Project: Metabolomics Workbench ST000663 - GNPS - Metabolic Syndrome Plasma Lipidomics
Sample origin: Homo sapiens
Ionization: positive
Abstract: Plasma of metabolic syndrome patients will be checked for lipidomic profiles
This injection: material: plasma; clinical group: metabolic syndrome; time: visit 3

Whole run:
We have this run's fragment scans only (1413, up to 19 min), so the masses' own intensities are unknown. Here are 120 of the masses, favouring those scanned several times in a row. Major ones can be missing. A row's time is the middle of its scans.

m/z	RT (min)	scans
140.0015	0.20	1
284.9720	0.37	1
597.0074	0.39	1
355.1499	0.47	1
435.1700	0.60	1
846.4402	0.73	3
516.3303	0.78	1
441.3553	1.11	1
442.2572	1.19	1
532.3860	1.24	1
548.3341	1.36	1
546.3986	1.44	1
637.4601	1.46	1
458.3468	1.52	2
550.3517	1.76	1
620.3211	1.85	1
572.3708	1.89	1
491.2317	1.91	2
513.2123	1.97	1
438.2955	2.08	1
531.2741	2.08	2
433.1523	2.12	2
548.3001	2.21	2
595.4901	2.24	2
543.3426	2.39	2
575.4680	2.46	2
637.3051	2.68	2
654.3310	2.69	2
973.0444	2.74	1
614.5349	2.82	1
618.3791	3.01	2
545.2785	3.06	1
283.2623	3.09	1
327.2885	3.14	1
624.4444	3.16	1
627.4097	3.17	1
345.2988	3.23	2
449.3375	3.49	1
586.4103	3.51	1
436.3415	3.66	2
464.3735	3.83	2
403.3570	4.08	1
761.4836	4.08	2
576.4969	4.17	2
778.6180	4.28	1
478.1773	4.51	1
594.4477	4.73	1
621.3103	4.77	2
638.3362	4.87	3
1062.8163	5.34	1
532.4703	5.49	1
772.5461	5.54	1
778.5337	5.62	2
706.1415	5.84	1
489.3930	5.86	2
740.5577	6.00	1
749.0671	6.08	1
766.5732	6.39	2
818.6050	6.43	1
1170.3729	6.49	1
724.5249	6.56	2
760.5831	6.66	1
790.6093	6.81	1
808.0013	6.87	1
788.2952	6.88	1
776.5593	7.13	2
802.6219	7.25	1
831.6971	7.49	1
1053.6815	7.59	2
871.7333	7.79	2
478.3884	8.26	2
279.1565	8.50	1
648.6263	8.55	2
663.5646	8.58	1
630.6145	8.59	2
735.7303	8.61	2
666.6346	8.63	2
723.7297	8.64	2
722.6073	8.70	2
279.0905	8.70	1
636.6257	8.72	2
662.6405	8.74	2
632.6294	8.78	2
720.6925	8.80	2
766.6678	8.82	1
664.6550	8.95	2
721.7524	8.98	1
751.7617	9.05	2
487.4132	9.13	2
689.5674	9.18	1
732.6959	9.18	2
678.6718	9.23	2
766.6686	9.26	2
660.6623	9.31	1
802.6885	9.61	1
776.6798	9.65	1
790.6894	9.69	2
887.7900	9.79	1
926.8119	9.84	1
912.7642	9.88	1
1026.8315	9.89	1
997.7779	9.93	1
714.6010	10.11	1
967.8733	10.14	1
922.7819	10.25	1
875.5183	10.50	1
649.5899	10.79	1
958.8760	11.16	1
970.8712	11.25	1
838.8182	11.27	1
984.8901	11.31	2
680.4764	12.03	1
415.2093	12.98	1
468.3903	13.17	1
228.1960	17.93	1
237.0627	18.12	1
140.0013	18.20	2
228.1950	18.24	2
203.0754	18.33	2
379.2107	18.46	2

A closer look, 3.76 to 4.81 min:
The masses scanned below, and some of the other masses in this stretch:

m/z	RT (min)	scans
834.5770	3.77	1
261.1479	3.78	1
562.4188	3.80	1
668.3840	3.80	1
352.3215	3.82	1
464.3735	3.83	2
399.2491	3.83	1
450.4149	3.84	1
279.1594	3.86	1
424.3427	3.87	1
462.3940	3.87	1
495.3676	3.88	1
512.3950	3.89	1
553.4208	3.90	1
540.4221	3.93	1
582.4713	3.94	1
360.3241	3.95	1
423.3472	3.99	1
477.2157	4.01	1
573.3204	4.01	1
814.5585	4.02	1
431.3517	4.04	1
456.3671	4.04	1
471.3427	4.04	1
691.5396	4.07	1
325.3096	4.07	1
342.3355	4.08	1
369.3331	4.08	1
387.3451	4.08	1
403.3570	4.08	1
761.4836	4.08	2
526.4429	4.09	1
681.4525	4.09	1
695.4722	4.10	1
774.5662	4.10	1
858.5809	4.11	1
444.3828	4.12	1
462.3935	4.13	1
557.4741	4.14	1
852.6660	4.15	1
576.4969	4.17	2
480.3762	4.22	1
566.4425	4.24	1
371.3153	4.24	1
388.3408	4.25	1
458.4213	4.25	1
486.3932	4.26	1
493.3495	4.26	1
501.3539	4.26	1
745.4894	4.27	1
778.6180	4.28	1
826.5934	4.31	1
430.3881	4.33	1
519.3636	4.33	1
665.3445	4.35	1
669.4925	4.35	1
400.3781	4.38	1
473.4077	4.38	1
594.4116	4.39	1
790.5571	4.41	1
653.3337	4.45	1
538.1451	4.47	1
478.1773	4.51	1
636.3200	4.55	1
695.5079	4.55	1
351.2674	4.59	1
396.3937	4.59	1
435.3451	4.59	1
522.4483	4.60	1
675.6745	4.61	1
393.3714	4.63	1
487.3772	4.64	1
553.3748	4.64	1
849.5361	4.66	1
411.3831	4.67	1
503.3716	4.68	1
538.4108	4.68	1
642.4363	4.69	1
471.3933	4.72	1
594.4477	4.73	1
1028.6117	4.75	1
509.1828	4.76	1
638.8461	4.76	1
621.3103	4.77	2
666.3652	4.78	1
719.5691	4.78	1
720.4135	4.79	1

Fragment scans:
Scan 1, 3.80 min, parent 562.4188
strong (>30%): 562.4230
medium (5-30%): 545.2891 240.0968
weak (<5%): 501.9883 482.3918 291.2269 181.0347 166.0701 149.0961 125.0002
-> Ion formula probably C30H61NO6P+. This scan alone may not settle the call.

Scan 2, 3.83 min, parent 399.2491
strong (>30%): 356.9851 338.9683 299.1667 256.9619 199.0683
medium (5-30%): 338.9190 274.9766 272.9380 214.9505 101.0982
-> Ion formula probably C18H40O7P+. Some main peaks are unassigned, so the spectrum may be mixed.

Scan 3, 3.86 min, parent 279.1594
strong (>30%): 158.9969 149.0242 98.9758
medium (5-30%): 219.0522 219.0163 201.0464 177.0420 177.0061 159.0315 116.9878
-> Reads as calcium adduct ion (CaC10H27N2O4+). (p = 0.73)

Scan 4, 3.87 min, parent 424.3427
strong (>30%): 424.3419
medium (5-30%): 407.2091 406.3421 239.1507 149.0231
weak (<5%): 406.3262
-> Ion formula probably C25H46NO4+. This scan alone may not settle the call.

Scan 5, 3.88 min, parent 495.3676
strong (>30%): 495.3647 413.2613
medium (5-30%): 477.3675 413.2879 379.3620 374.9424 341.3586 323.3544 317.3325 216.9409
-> Ion formula C29H51O6+; adduct and structure open. This ion alone may not settle the call.

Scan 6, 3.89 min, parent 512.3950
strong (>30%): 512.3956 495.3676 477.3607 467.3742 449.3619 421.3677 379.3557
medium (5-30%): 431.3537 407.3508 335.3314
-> C29H54NO6+; most likely C29H50O6 as [M+NH4]+. No structure assigned. (p = 0.88).
Fragment ions:
335.3314 = C23H43O+
379.3557 = C25H47O2+
407.3508 = C26H47O3+
421.3677 = C27H49O3+ (loss of C2H5NO3)
431.3537 = C28H47O3+
449.3619 = C28H49O4+ (loss of CH5NO2)
467.3742 = C28H51O5+ (loss of CH3NO)
477.3607 = C29H49O5+ (loss of H2O + NH3)
495.3676 = C29H51O6+ (loss of NH3)
512.3956 = precursor

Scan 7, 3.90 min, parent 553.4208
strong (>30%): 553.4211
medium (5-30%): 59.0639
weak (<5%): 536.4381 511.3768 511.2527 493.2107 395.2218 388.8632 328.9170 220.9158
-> Ion formula probably C31H57N2O6+. This ion alone may not settle the call.

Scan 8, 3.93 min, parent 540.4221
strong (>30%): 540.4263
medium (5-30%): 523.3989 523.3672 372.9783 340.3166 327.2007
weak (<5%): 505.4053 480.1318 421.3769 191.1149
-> Losses from the precursor: NH3 to 523.3989. Formula: undetermined. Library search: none.

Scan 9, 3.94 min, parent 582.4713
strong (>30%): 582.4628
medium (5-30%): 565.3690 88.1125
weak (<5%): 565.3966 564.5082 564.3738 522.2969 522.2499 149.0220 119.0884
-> By mass alone: 88.1125 C5H14N+. Formula: undetermined. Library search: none.

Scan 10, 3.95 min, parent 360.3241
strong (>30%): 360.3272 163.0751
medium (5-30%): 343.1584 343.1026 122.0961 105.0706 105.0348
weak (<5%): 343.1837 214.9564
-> By mass alone: 122.0961 C8H12N+, 105.0706 C8H9+. Formula: undetermined. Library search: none.

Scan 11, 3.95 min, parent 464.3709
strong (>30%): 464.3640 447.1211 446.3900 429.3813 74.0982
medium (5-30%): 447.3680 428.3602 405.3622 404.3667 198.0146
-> Likely siloxane background ion. This scan alone may not settle the call. (p = 0.88)

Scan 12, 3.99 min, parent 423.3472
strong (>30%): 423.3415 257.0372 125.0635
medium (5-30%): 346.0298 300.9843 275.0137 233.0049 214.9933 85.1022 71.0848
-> By mass alone: 85.1022 C6H13+, 71.0848 C5H11+. Formula: undetermined. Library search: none.

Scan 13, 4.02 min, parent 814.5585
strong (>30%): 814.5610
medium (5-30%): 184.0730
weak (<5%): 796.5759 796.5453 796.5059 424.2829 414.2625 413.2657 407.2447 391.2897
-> C44H81NO10P+; most likely C44H80NO10P as [M+H]+. No structure assigned. (p = 0.87). Likely class: Glycerophospholipids.
Fragment ions:
184.0730 = C5H15NO4P+
407.2447 = C23H35O6+
796.5453 = C44H79NO9P+ (loss of H2O)
814.5610 = precursor

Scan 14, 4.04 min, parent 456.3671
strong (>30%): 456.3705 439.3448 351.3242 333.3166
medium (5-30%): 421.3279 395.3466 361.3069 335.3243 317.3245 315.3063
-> C26H50NO5+; most likely C26H46O5 as [M+NH4]+. No structure assigned. This scan alone may not settle the call. (p = 0.83).
Fragment ions:
315.3063 = C23H39+
333.3166 = C23H41O+
351.3242 = C23H43O2+
439.3448 = C26H47O5+ (loss of NH3)
456.3705 = precursor
Chance of each structure for C26H46O5 [M+NH4]+:
CCCCCCCCCCCCCCCCCC=C1CC(CO)(COC(C)=O)OC1=O: 0.19
none of these: 0.81

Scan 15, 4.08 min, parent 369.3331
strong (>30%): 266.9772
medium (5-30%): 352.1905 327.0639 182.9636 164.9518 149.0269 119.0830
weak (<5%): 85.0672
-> Ion formula probably C23H45O3+. This ion alone may not settle the call.

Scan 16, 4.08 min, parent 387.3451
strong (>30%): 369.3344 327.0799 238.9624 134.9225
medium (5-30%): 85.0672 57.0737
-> Likely the lipid MG 20:0 (C23H46O4, [M+H]+).

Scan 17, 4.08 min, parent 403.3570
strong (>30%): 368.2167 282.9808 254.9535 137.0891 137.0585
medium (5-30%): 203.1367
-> Ion formula probably C27H47O2+. This scan alone may not settle the call.

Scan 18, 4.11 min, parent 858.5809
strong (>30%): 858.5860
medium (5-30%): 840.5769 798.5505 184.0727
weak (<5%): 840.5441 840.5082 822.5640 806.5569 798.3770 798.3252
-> C46H85NO11P+; most likely C46H84NO11P as [M+H]+. No structure assigned. This scan alone may not settle the call. (p = 0.75).
Fragment ions:
184.0727 = C5H15NO4P+
806.5569 = C42H81NO11P+ (loss of C4H4)
822.5640 = C46H81NO9P+ (loss of 2 H2O)
840.5769 = C46H83NO10P+ (loss of H2O)
858.5860 = precursor

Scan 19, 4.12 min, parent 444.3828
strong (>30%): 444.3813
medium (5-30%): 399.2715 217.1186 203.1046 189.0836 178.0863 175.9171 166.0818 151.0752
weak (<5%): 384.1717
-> Ion formula probably C29H50NO2+.

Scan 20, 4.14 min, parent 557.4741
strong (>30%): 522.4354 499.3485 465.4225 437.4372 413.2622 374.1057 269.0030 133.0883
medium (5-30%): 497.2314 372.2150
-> Ion formula probably C33H65O6+. This scan alone may not settle the call.

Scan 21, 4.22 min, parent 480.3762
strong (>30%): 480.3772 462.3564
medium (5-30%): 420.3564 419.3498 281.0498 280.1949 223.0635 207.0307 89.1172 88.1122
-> Losses from the precursor: C2H4O2 to 420.3564. By mass alone: 88.1122 C5H14N+. Formula: undetermined. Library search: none.

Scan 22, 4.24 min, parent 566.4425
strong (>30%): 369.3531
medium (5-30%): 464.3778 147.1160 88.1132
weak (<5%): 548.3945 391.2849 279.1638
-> Tentatively cholesteryl galactoside, CC(C)CCCC(C)C1CCC2C3CC=C4CC(OC5OC(CO)C(O)C(O)C5O)CCC4(C)C3CCC12C or a related isomer (C33H56O6, [M+NH4]+). (p = 0.62). Likely class: Steroids and steroid derivatives.
Fragment ions:
147.1160 = C11H15+
369.3531 = C27H45+

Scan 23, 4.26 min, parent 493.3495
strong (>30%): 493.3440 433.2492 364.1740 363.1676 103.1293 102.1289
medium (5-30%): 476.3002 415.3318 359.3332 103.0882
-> By mass alone: 102.1289 C6H16N+. Formula: undetermined. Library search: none.

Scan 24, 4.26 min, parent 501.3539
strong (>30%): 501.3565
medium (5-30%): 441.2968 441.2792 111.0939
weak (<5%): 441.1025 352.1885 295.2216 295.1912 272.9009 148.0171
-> Ion formula probably C29H50NaO5+. This ion alone may not settle the call.

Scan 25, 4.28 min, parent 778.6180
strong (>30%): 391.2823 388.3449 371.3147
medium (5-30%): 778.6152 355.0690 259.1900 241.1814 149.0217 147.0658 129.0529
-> Ion formula probably C46H84NO8+. This ion alone may not settle the call. (p = 0.72).
Fragment ions:
147.0658 = C6H11O4+
241.1814 = C14H25O3+
259.1900 = C14H27O4+
371.3147 = C22H43O4+
388.3449 = C22H46NO4+
391.2823 = C24H39O4+
778.6152 = precursor

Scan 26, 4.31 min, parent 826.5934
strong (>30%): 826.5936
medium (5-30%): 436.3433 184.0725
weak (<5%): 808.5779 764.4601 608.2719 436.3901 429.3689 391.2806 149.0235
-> C46H85NO9P+; most likely C46H84NO9P as [M+H]+. No structure assigned. This scan alone may not settle the call. (p = 0.70).
Fragment ions:
149.0235 = C8H5O3+
184.0725 = C5H15NO4P+
436.3433 = C26H46NO4+
436.3901 = C24H55NO3P+
826.5936 = precursor

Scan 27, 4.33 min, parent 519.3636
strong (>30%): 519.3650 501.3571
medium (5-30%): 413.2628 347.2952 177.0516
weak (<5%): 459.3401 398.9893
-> Ion formula probably C29H52NaO6+. (p = 0.76).
Fragment ions:
177.0516 = C8H10NaO3+
347.2952 = C23H39O2+
501.3571 = C29H50NaO5+ (loss of H2O)
519.3650 = precursor
Chance of each structure for C29H52O6 [M+Na]+:
CCCCCCCCCCCCCCCCC(O)CC1CC(O)CC2(CC3OC(=O)CCC3O2)O1 (in silico): 0.17
none of these: 0.83

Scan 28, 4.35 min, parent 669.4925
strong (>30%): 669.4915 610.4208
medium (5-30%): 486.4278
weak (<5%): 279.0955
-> A weak lead: SM 30:1;O2, C35H71N2O6P, [M+Na]+. (p = 0.53).
Fragment ions:
610.4208 = C32H62NNaO6P+ (loss of C3H9N)
669.4915 = precursor

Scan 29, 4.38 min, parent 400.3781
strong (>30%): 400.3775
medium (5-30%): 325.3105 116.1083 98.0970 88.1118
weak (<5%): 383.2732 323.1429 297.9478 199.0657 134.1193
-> C24H50NO3+; most likely C24H49NO3 as [M+H]+. No structure assigned. (p = 0.72). Likely class: Fatty Acyls. This scan alone may not settle the call.
Fragment ions:
88.1118 = C5H14N+
98.0970 = C6H12N+
325.3105 = C21H41O2+ (loss of C3H9NO)
400.3775 = precursor

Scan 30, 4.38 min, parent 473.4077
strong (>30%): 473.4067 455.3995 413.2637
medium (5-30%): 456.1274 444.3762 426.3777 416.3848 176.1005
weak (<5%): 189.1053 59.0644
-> Ion formula probably C30H53N2O2+. This scan alone may not settle the call. (p = 0.88).
Fragment ions:
455.3995 = C30H51N2O+ (loss of H2O)
473.4067 = precursor

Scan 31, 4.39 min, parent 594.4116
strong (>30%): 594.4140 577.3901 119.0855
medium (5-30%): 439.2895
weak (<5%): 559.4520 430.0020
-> Losses from the precursor: NH3 to 577.3901. By mass alone: 119.0855 C9H11+. Formula: undetermined. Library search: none.

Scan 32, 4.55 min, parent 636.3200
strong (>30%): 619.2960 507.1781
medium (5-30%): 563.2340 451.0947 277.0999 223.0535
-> Losses from the precursor: NH3 to 619.2960. Formula: undetermined. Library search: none.

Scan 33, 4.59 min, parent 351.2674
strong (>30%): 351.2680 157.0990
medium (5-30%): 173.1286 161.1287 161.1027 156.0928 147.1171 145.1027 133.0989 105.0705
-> By mass alone: 147.1171 C11H15+, 105.0705 C8H9+. Formula: undetermined. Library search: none.

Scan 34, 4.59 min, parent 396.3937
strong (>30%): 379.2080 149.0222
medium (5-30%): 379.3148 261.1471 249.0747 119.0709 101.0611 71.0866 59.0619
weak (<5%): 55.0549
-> By mass alone: 119.0709 C5H11O3+, 71.0866 C5H11+. Formula: undetermined. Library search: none.

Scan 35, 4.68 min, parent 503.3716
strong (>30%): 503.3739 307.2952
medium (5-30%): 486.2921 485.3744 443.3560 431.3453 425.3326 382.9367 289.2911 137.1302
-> Ion formula probably C31H51O5+. This scan alone may not settle the call.

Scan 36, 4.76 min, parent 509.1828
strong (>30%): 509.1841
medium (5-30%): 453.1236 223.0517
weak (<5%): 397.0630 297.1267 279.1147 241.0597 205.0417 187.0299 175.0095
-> Likely metal adduct ion. (p = 0.66)

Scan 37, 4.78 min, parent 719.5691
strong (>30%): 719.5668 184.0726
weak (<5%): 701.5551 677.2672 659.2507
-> C39H80N2O7P+; most likely C39H79N2O7P as [M+H]+. No structure assigned. (p = 0.88).
Fragment ions:
184.0726 = C5H15NO4P+
701.5551 = C39H78N2O6P+ (loss of H2O)
719.5668 = precursor

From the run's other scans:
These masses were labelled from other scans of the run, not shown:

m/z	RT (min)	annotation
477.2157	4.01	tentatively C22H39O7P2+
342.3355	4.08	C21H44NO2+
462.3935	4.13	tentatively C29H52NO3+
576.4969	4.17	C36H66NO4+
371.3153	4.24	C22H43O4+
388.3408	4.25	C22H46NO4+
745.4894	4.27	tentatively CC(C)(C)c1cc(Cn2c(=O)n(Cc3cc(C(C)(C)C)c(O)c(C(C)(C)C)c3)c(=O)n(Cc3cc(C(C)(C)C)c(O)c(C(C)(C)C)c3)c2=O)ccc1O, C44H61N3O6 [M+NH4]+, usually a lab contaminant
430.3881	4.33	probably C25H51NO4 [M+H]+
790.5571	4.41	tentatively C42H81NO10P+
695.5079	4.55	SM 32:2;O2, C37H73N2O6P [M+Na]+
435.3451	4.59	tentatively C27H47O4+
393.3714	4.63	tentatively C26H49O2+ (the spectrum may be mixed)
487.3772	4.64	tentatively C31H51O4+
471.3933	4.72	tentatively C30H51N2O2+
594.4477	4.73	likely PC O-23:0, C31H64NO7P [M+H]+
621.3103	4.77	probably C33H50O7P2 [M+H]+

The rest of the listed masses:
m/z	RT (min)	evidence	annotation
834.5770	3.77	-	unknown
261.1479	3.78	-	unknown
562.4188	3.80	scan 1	tentatively C30H61NO6P+
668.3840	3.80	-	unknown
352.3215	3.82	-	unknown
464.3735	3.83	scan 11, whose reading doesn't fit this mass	unknown
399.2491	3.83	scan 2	tentatively C18H40O7P+ (the spectrum may be mixed)
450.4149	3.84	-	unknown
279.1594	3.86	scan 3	probably a calcium adduct ion
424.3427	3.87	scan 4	tentatively C25H46NO4+
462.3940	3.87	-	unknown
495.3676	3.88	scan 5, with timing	probably [M+H]+ of the molecule that gives 512.3950 (C29H50O6)
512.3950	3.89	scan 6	probably C29H50O6 [M+NH4]+
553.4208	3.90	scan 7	tentatively C31H57N2O6+
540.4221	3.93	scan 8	unknown
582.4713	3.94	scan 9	unknown
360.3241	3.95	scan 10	unknown
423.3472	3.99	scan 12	unknown
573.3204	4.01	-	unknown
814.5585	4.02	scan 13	probably C44H80NO10P [M+H]+
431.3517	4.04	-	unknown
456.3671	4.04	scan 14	probably C26H46O5 [M+NH4]+
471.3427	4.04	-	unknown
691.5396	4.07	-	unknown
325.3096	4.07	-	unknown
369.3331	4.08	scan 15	tentatively C23H45O3+
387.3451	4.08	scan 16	likely MG 20:0, C23H46O4 [M+H]+
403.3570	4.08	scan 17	tentatively C27H47O2+
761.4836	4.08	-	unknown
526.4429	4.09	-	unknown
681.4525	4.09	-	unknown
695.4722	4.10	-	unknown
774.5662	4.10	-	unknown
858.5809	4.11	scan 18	probably C46H84NO11P [M+H]+
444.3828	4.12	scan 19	tentatively C29H50NO2+
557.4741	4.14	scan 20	tentatively C33H65O6+
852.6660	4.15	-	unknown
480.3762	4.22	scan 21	unknown
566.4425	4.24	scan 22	tentatively cholesteryl galactoside or an isomer, C33H56O6 [M+NH4]+
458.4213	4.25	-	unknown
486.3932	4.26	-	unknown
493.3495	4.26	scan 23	unknown
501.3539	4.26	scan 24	tentatively C29H50NaO5+
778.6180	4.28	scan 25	tentatively C46H84NO8+
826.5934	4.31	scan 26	probably C46H84NO9P [M+H]+
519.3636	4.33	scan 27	tentatively C29H52NaO6+
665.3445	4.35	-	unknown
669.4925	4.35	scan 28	tentatively SM 30:1;O2, C35H71N2O6P [M+Na]+
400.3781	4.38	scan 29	probably C24H49NO3 [M+H]+
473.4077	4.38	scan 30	tentatively C30H53N2O2+
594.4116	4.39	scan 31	unknown
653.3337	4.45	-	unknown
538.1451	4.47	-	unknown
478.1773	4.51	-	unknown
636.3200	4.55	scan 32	unknown
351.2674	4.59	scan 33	unknown
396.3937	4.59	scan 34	unknown
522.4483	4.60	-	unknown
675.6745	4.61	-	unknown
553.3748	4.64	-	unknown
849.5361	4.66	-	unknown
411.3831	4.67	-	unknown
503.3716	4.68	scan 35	tentatively C31H51O5+
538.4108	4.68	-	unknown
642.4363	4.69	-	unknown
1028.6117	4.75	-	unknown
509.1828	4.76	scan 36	probably a metal adduct ion
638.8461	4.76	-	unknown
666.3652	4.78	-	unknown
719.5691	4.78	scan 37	probably C39H79N2O7P [M+H]+
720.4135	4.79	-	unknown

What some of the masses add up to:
- At 3.89 min, 2 masses probably come from one molecule, C29H50O6: 512.3950 [M+NH4]+ and 495.3676 [M+H]+.